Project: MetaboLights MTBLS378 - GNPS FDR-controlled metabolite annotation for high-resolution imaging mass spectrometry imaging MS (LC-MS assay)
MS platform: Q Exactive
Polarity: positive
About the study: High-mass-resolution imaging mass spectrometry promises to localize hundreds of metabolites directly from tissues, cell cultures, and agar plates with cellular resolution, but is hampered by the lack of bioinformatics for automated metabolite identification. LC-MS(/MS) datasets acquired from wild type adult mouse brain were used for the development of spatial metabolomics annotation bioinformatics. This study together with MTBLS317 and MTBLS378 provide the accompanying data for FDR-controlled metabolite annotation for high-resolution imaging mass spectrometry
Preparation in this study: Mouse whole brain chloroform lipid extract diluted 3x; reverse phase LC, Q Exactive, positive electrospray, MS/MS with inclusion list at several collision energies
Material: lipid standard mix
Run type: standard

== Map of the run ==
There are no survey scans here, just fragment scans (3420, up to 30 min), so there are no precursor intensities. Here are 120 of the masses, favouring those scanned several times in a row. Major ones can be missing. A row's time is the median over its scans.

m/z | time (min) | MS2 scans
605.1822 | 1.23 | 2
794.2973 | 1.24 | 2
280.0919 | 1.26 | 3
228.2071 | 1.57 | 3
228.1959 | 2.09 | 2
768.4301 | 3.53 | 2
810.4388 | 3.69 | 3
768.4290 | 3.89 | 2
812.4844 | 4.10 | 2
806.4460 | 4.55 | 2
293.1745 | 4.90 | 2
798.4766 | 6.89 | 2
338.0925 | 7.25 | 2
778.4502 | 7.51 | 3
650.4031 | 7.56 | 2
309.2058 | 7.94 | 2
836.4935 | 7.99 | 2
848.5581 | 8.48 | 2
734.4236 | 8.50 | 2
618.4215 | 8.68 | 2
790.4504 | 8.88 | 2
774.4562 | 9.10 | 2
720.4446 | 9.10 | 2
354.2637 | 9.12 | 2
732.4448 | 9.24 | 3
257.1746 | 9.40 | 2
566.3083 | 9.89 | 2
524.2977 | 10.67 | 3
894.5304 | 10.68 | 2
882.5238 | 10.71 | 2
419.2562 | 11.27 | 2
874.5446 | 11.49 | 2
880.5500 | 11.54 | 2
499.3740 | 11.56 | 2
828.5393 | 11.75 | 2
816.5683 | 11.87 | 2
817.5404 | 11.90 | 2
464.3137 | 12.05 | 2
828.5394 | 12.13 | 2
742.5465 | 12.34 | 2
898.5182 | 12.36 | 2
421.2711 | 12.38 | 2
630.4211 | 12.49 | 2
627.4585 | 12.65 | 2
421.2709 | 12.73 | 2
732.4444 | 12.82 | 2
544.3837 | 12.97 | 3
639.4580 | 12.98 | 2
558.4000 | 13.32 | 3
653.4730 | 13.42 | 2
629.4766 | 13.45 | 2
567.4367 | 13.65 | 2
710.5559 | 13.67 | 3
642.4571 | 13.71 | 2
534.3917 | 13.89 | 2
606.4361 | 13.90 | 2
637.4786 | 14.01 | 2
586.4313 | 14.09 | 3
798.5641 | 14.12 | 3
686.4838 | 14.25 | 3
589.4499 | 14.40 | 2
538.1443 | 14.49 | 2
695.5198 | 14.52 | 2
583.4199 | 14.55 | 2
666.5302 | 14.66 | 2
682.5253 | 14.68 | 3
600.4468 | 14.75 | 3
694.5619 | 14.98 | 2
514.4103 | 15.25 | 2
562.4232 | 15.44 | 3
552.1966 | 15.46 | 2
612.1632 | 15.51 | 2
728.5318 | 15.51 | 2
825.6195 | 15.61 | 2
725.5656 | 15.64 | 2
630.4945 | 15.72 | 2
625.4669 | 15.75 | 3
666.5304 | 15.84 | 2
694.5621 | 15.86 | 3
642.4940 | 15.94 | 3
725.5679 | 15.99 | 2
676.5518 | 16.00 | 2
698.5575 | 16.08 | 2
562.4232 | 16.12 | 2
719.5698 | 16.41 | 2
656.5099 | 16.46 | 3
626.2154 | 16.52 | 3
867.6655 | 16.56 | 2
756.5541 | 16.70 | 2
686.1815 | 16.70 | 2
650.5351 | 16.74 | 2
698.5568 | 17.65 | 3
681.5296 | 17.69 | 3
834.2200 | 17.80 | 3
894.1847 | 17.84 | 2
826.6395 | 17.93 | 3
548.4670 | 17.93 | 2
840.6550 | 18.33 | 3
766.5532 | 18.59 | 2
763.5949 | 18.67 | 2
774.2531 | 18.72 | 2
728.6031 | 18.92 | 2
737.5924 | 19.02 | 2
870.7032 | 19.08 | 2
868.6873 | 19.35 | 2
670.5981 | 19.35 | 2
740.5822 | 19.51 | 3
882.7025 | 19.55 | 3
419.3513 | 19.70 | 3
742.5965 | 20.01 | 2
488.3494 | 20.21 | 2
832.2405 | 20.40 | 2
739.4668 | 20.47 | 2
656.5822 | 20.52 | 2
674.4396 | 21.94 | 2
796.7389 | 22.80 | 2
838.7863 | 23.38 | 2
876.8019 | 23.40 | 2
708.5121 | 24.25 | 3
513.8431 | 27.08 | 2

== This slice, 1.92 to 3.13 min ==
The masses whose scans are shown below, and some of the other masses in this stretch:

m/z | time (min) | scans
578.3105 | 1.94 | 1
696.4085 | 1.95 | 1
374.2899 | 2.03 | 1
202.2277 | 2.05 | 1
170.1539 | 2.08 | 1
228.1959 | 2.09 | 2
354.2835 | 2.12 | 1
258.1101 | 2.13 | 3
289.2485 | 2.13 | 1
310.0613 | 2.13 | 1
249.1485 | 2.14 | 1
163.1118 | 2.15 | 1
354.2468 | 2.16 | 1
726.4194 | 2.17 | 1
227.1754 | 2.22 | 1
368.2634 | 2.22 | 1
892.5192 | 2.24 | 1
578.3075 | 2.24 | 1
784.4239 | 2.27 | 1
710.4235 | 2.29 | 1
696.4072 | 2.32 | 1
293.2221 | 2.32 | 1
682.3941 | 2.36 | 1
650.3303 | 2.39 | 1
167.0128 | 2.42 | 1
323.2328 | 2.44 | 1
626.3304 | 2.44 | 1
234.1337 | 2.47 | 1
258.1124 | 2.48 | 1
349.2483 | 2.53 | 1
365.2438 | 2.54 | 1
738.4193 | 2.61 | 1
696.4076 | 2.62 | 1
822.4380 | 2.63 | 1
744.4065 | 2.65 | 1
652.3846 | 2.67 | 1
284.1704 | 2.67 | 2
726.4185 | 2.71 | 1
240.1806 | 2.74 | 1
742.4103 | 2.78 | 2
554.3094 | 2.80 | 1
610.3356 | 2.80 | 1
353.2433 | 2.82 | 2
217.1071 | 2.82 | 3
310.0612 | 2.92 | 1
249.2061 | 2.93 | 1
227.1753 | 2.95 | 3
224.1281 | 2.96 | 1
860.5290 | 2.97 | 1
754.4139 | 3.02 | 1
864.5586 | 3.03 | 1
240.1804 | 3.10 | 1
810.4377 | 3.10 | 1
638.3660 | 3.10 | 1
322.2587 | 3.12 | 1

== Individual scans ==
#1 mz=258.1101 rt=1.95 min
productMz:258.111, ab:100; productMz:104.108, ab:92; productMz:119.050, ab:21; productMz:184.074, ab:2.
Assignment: Composition C8H21NO6P+; not identified further. Class: Glycerophospholipids.
Peak assignments:
m/z 104.108 C5H14NO+
m/z 119.050 C8H7O+
m/z 258.111 precursor

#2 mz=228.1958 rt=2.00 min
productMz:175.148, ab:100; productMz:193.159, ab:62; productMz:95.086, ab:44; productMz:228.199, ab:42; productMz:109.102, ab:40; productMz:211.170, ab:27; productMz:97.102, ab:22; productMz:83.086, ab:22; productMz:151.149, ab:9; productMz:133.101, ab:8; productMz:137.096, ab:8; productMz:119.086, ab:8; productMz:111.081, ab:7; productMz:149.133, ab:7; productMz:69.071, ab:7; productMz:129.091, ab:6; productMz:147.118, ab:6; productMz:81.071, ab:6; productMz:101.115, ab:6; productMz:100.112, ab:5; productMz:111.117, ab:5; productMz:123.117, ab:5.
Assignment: Composition C13H26NO2+; not identified further.
Peak assignments:
m/z 69.071 C5H9+
m/z 81.071 C6H9+
m/z 83.086 C6H11+
m/z 95.086 C7H11+
m/z 97.102 C7H13+
m/z 100.112 C6H14N+
m/z 109.102 C8H13+
m/z 111.081 C7H11O+
m/z 111.117 C8H15+
m/z 119.086 C9H11+
m/z 123.117 C9H15+
m/z 129.091 C7H13O2+ loss of C6H13N
m/z 133.101 C10H13+
m/z 147.118 C11H15+
m/z 149.133 C11H17+
m/z 151.149 C11H19+ loss of C2H7NO2
m/z 175.148 C13H19+ loss of 2 H2O + NH3
m/z 193.159 C13H21O+ loss of H2O + NH3
m/z 211.170 C13H23O2+ loss of NH3
m/z 228.199 precursor

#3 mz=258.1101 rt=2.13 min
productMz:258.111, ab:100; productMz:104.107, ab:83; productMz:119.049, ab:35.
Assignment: Composition C8H21NO6P+; not identified further. Class: Glycerophospholipids.
Peak assignments:
m/z 104.107 C5H14NO+
m/z 119.049 C8H7O+
m/z 258.111 precursor

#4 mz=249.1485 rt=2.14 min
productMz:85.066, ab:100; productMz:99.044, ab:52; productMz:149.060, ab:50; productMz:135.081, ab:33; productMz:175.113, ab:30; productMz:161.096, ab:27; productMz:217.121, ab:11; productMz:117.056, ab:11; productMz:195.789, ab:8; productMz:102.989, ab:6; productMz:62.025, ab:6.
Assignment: Composition C15H21O3+; not identified further.
Peak assignments:
m/z 85.066 C5H9O+
m/z 99.044 C5H7O2+
m/z 117.056 C5H9O3+
m/z 135.081 C9H11O+
m/z 149.060 C9H9O2+
m/z 161.096 C11H13O+ loss of C4H8O2
m/z 175.113 C12H15O+ loss of C3H6O2
Candidates for C15H20O3 [M+H]+, with the chance of each:
1-(4-ethoxyphenyl)-2-(1-methoxycyclobutyl)ethanone, CCOc1ccc(C(=O)CC2(OC)CCC2)cc1, p=0.08
1-(4-ethoxyphenyl)-2-(oxan-2-yl)ethanone, CCOc1ccc(C(=O)CC2CCCCO2)cc1, p=0.05
not listed, p=0.87

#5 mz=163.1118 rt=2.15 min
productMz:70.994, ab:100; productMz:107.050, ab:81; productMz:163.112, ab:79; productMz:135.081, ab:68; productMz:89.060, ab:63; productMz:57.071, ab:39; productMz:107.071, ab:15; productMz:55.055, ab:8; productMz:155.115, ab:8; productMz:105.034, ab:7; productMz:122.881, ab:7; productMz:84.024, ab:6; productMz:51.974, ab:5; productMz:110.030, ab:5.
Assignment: Tentative composition C11H15O+. A better scan would help confirm this.
Peak assignments:
m/z 55.055 C4H7+
m/z 57.071 C4H9+
m/z 105.034 C7H5O+ loss of C4H10
m/z 107.050 C7H7O+ loss of C4H8
m/z 135.081 C9H11O+ loss of C2H4
m/z 163.112 precursor

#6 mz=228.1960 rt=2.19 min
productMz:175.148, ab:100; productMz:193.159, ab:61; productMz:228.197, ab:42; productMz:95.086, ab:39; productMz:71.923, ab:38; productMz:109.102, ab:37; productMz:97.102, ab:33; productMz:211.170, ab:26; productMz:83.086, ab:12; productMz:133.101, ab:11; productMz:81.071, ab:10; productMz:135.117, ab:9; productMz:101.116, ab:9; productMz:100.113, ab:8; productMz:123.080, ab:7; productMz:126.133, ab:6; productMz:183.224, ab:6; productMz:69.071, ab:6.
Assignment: Composition C13H26NO2+; not identified further.
Peak assignments:
m/z 69.071 C5H9+
m/z 81.071 C6H9+
m/z 83.086 C6H11+
m/z 95.086 C7H11+
m/z 97.102 C7H13+
m/z 100.113 C6H14N+
m/z 109.102 C8H13+
m/z 123.080 C8H11O+
m/z 133.101 C10H13+
m/z 135.117 C10H15+
m/z 175.148 C13H19+ loss of 2 H2O + NH3
m/z 193.159 C13H21O+ loss of H2O + NH3
m/z 211.170 C13H23O2+ loss of NH3
m/z 228.197 precursor

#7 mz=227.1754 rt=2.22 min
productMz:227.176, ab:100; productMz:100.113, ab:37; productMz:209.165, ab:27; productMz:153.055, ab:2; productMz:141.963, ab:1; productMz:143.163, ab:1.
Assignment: Precursor loses H2O to 209.165. Candidate ion formulas, none certain: C12H23N2O2+, score 0.75. Under C12H23N2O2+: assigned product ions: 209.165 C12H21N2O+, 100.113 C6H14N+.

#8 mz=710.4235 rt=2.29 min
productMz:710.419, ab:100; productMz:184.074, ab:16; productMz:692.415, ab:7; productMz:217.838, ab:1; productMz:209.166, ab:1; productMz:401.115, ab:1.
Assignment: Candidate ion formulas, none certain: C36H60N3O11+, score 0.08.

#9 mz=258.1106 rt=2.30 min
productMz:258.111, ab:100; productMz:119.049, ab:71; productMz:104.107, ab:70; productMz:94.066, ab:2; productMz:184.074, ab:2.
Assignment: Composition C8H21NO6P+; not identified further. Class: Glycerophospholipids.
Peak assignments:
m/z 104.107 C5H14NO+
m/z 119.049 C8H7O+
m/z 258.111 precursor

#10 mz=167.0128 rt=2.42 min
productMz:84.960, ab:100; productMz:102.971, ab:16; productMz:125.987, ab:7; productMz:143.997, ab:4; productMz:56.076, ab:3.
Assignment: Reads as calcium adduct ion (CaC5H7N2O2+).

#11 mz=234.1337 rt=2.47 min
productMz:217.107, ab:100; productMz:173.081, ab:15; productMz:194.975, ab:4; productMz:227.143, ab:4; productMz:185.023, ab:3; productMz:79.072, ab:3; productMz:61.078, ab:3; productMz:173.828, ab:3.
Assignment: Tentatively Lactone G (AA-DEG), O=C1CCCCC(=O)OCCOCCO1 (C10H16O5, [M+NH4]+). A better scan would help confirm this.
Peak assignments:
m/z 173.081 C8H13O4+ loss of C2H7NO
m/z 217.107 C10H17O5+ loss of NH3
Candidates for C10H16O5 [M+NH4]+, with the chance of each:
Lactone G (AA-DEG), O=C1CCCCC(=O)OCCOCCO1, p=0.62
not listed, p=0.38

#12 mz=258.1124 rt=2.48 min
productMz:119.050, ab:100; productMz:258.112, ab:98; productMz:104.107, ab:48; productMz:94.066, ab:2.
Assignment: Composition C8H21NO6P+; not identified further. Class: Glycerophospholipids.
Peak assignments:
m/z 104.107 C5H14NO+
m/z 119.050 C8H7O+
m/z 258.112 precursor

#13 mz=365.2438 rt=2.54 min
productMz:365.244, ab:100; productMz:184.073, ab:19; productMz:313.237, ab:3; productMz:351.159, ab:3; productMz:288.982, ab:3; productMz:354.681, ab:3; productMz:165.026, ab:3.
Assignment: Candidate ion formulas, none certain: C20H33N2O4+, score 0.08.

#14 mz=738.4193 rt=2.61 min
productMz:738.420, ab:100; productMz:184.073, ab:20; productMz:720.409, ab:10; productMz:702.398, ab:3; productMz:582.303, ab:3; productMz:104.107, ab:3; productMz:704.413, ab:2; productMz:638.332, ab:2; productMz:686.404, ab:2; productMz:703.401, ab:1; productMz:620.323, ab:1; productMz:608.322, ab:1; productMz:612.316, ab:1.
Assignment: Precursor loses H2O to 720.409. By mass alone: 104.107 C5H14NO+. Candidate ion formulas, none certain: C37H60N3O12+, score 0.08.

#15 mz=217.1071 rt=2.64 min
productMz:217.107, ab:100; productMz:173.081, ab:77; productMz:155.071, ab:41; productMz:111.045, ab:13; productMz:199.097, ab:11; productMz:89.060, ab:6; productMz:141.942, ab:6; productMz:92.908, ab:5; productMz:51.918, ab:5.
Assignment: Tentative composition C10H17O5+. A better scan would help confirm this.
Peak assignments:
m/z 89.060 C4H9O2+
m/z 111.045 C6H7O2+
m/z 155.071 C8H11O3+ loss of C2H6O2
m/z 173.081 C8H13O4+ loss of C2H4O
m/z 199.097 C10H15O4+ loss of H2O
m/z 217.107 precursor
Candidates for C10H16O5 [M+H]+, with the chance of each:
Lactone G (AA-DEG), O=C1CCCCC(=O)OCCOCCO1, p=0.34
not listed, p=0.66

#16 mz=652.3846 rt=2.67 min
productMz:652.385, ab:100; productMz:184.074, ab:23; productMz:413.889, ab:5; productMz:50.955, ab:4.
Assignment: Tentative composition C31H59NO11P+.

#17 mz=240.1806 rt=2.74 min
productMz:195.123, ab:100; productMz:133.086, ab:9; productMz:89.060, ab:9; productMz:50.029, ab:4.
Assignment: Ion C10H26NO5+, likely [M+NH4]+ of C10H22O5; structure open. Class: Organooxygen compounds.
Peak assignments:
m/z 89.060 C4H9O2+
m/z 195.123 C8H19O5+ loss of C2H7N
Candidates for C10H22O5 [M+NH4]+, with the chance of each:
3,6,9,12-Tetraoxatetradecan-1-ol, CCOCCOCCOCCOCCO, p=0.36
not listed, p=0.64

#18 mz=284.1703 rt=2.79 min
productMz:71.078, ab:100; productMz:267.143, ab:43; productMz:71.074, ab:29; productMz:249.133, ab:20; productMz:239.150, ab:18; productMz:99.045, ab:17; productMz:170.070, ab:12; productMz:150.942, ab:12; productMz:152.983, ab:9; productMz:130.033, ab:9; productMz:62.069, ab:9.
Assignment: Precursor loses NH3 to 267.143, H2O + NH3 to 249.133. By mass alone: 99.045 C5H7O2+.

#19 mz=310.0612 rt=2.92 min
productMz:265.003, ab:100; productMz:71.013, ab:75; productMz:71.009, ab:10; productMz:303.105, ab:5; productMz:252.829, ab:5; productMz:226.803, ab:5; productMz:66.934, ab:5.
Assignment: Precursor loses C2H7N to 265.003. By mass alone: 71.013 C3H3O2+.

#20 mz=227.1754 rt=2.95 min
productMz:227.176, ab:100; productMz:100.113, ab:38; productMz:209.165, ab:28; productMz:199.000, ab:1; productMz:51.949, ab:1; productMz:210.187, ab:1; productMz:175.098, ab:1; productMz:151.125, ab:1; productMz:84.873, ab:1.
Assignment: Tentative composition C12H23N2O2+. A better scan would help confirm this.
Peak assignments:
m/z 100.113 C6H14N+
m/z 209.165 C12H21N2O+ loss of H2O
m/z 227.176 precursor
Candidates for C12H22N2O2 [M+H]+, with the chance of each:
1,8-diazacyclotetradecane-2,7-dione, O=C1CCCCC(=O)NCCCCCCN1, p=0.34
not listed, p=0.66

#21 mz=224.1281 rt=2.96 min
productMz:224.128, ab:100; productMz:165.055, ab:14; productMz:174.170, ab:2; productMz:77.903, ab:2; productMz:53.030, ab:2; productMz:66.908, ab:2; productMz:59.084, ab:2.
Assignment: Tentative composition C12H18NO3+. A better scan would help confirm this.
Peak assignments:
m/z 165.055 C9H9O3+ loss of C3H9N
m/z 224.128 precursor

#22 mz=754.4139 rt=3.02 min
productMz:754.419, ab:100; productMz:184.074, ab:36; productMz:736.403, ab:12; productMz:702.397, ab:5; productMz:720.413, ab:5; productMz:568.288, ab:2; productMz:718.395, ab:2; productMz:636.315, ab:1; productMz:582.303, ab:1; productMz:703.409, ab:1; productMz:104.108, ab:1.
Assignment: Precursor loses H2O to 736.403. Candidate ion formulas, none certain: C33H66NNaO14P+, score 0.45.

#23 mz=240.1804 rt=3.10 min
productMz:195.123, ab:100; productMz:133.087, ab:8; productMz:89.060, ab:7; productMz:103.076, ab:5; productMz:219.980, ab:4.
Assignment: Ion C10H26NO5+, likely [M+NH4]+ of C10H22O5; structure open. Class: Organooxygen compounds.
Peak assignments:
m/z 89.060 C4H9O2+
m/z 103.076 C5H11O2+
m/z 195.123 C8H19O5+ loss of C2H7N
Candidates for C10H22O5 [M+NH4]+, with the chance of each:
3,6,9,12-Tetraoxatetradecan-1-ol, CCOCCOCCOCCOCCO, p=0.36
not listed, p=0.64

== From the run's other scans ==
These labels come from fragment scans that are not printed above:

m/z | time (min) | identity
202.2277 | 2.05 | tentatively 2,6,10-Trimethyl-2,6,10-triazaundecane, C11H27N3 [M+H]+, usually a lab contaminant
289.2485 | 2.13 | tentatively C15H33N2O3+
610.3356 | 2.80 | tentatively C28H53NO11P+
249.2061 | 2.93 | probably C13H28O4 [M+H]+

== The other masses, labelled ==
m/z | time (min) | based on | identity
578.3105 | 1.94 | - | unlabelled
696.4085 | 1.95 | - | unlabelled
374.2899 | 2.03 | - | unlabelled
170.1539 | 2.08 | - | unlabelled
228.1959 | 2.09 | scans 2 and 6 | C13H26NO2+
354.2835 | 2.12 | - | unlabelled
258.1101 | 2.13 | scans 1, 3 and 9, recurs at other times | C8H21NO6P+ (perhaps background, or a peak's tail)
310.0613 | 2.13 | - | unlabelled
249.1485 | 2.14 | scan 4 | C15H21O3+
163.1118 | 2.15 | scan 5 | tentatively C11H15O+
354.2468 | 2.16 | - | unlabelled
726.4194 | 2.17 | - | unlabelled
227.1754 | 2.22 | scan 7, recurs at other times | unlabelled (perhaps background, or a peak's tail)
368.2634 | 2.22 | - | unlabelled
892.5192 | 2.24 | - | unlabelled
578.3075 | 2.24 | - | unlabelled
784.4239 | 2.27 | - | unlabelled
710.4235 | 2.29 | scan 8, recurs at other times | unlabelled (perhaps background, or a peak's tail)
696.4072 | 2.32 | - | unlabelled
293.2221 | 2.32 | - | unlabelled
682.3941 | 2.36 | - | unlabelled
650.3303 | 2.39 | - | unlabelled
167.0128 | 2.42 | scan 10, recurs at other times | probably a calcium adduct ion (perhaps background, or a peak's tail)
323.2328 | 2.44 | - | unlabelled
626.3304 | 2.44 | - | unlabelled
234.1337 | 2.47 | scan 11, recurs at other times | tentatively Lactone G (AA-DEG), C10H16O5 [M+NH4]+, usually a lab contaminant (perhaps background, or a peak's tail)
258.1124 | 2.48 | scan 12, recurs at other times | C8H21NO6P+ (perhaps background, or a peak's tail)
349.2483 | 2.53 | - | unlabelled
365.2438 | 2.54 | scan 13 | unlabelled
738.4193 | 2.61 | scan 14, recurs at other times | unlabelled (perhaps background, or a peak's tail)
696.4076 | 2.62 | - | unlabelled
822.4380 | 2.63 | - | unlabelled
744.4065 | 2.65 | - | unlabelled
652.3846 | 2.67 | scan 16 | tentatively C31H59NO11P+
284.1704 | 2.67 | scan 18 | unlabelled
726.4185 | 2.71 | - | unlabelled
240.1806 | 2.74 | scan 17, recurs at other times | probably C10H22O5 [M+NH4]+ (perhaps background, or a peak's tail)
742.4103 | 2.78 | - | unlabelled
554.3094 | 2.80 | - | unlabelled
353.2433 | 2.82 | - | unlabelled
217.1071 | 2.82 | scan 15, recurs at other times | tentatively C10H17O5+ (perhaps background, or a peak's tail)
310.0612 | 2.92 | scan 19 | unlabelled
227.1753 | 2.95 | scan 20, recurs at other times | tentatively C12H23N2O2+ (perhaps background, or a peak's tail)
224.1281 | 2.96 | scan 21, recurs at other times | tentatively C12H18NO3+ (perhaps background, or a peak's tail)
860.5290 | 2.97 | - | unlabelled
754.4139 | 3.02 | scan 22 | unlabelled
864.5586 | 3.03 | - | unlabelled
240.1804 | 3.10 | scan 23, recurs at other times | probably C10H22O5 [M+NH4]+ (perhaps background, or a peak's tail)
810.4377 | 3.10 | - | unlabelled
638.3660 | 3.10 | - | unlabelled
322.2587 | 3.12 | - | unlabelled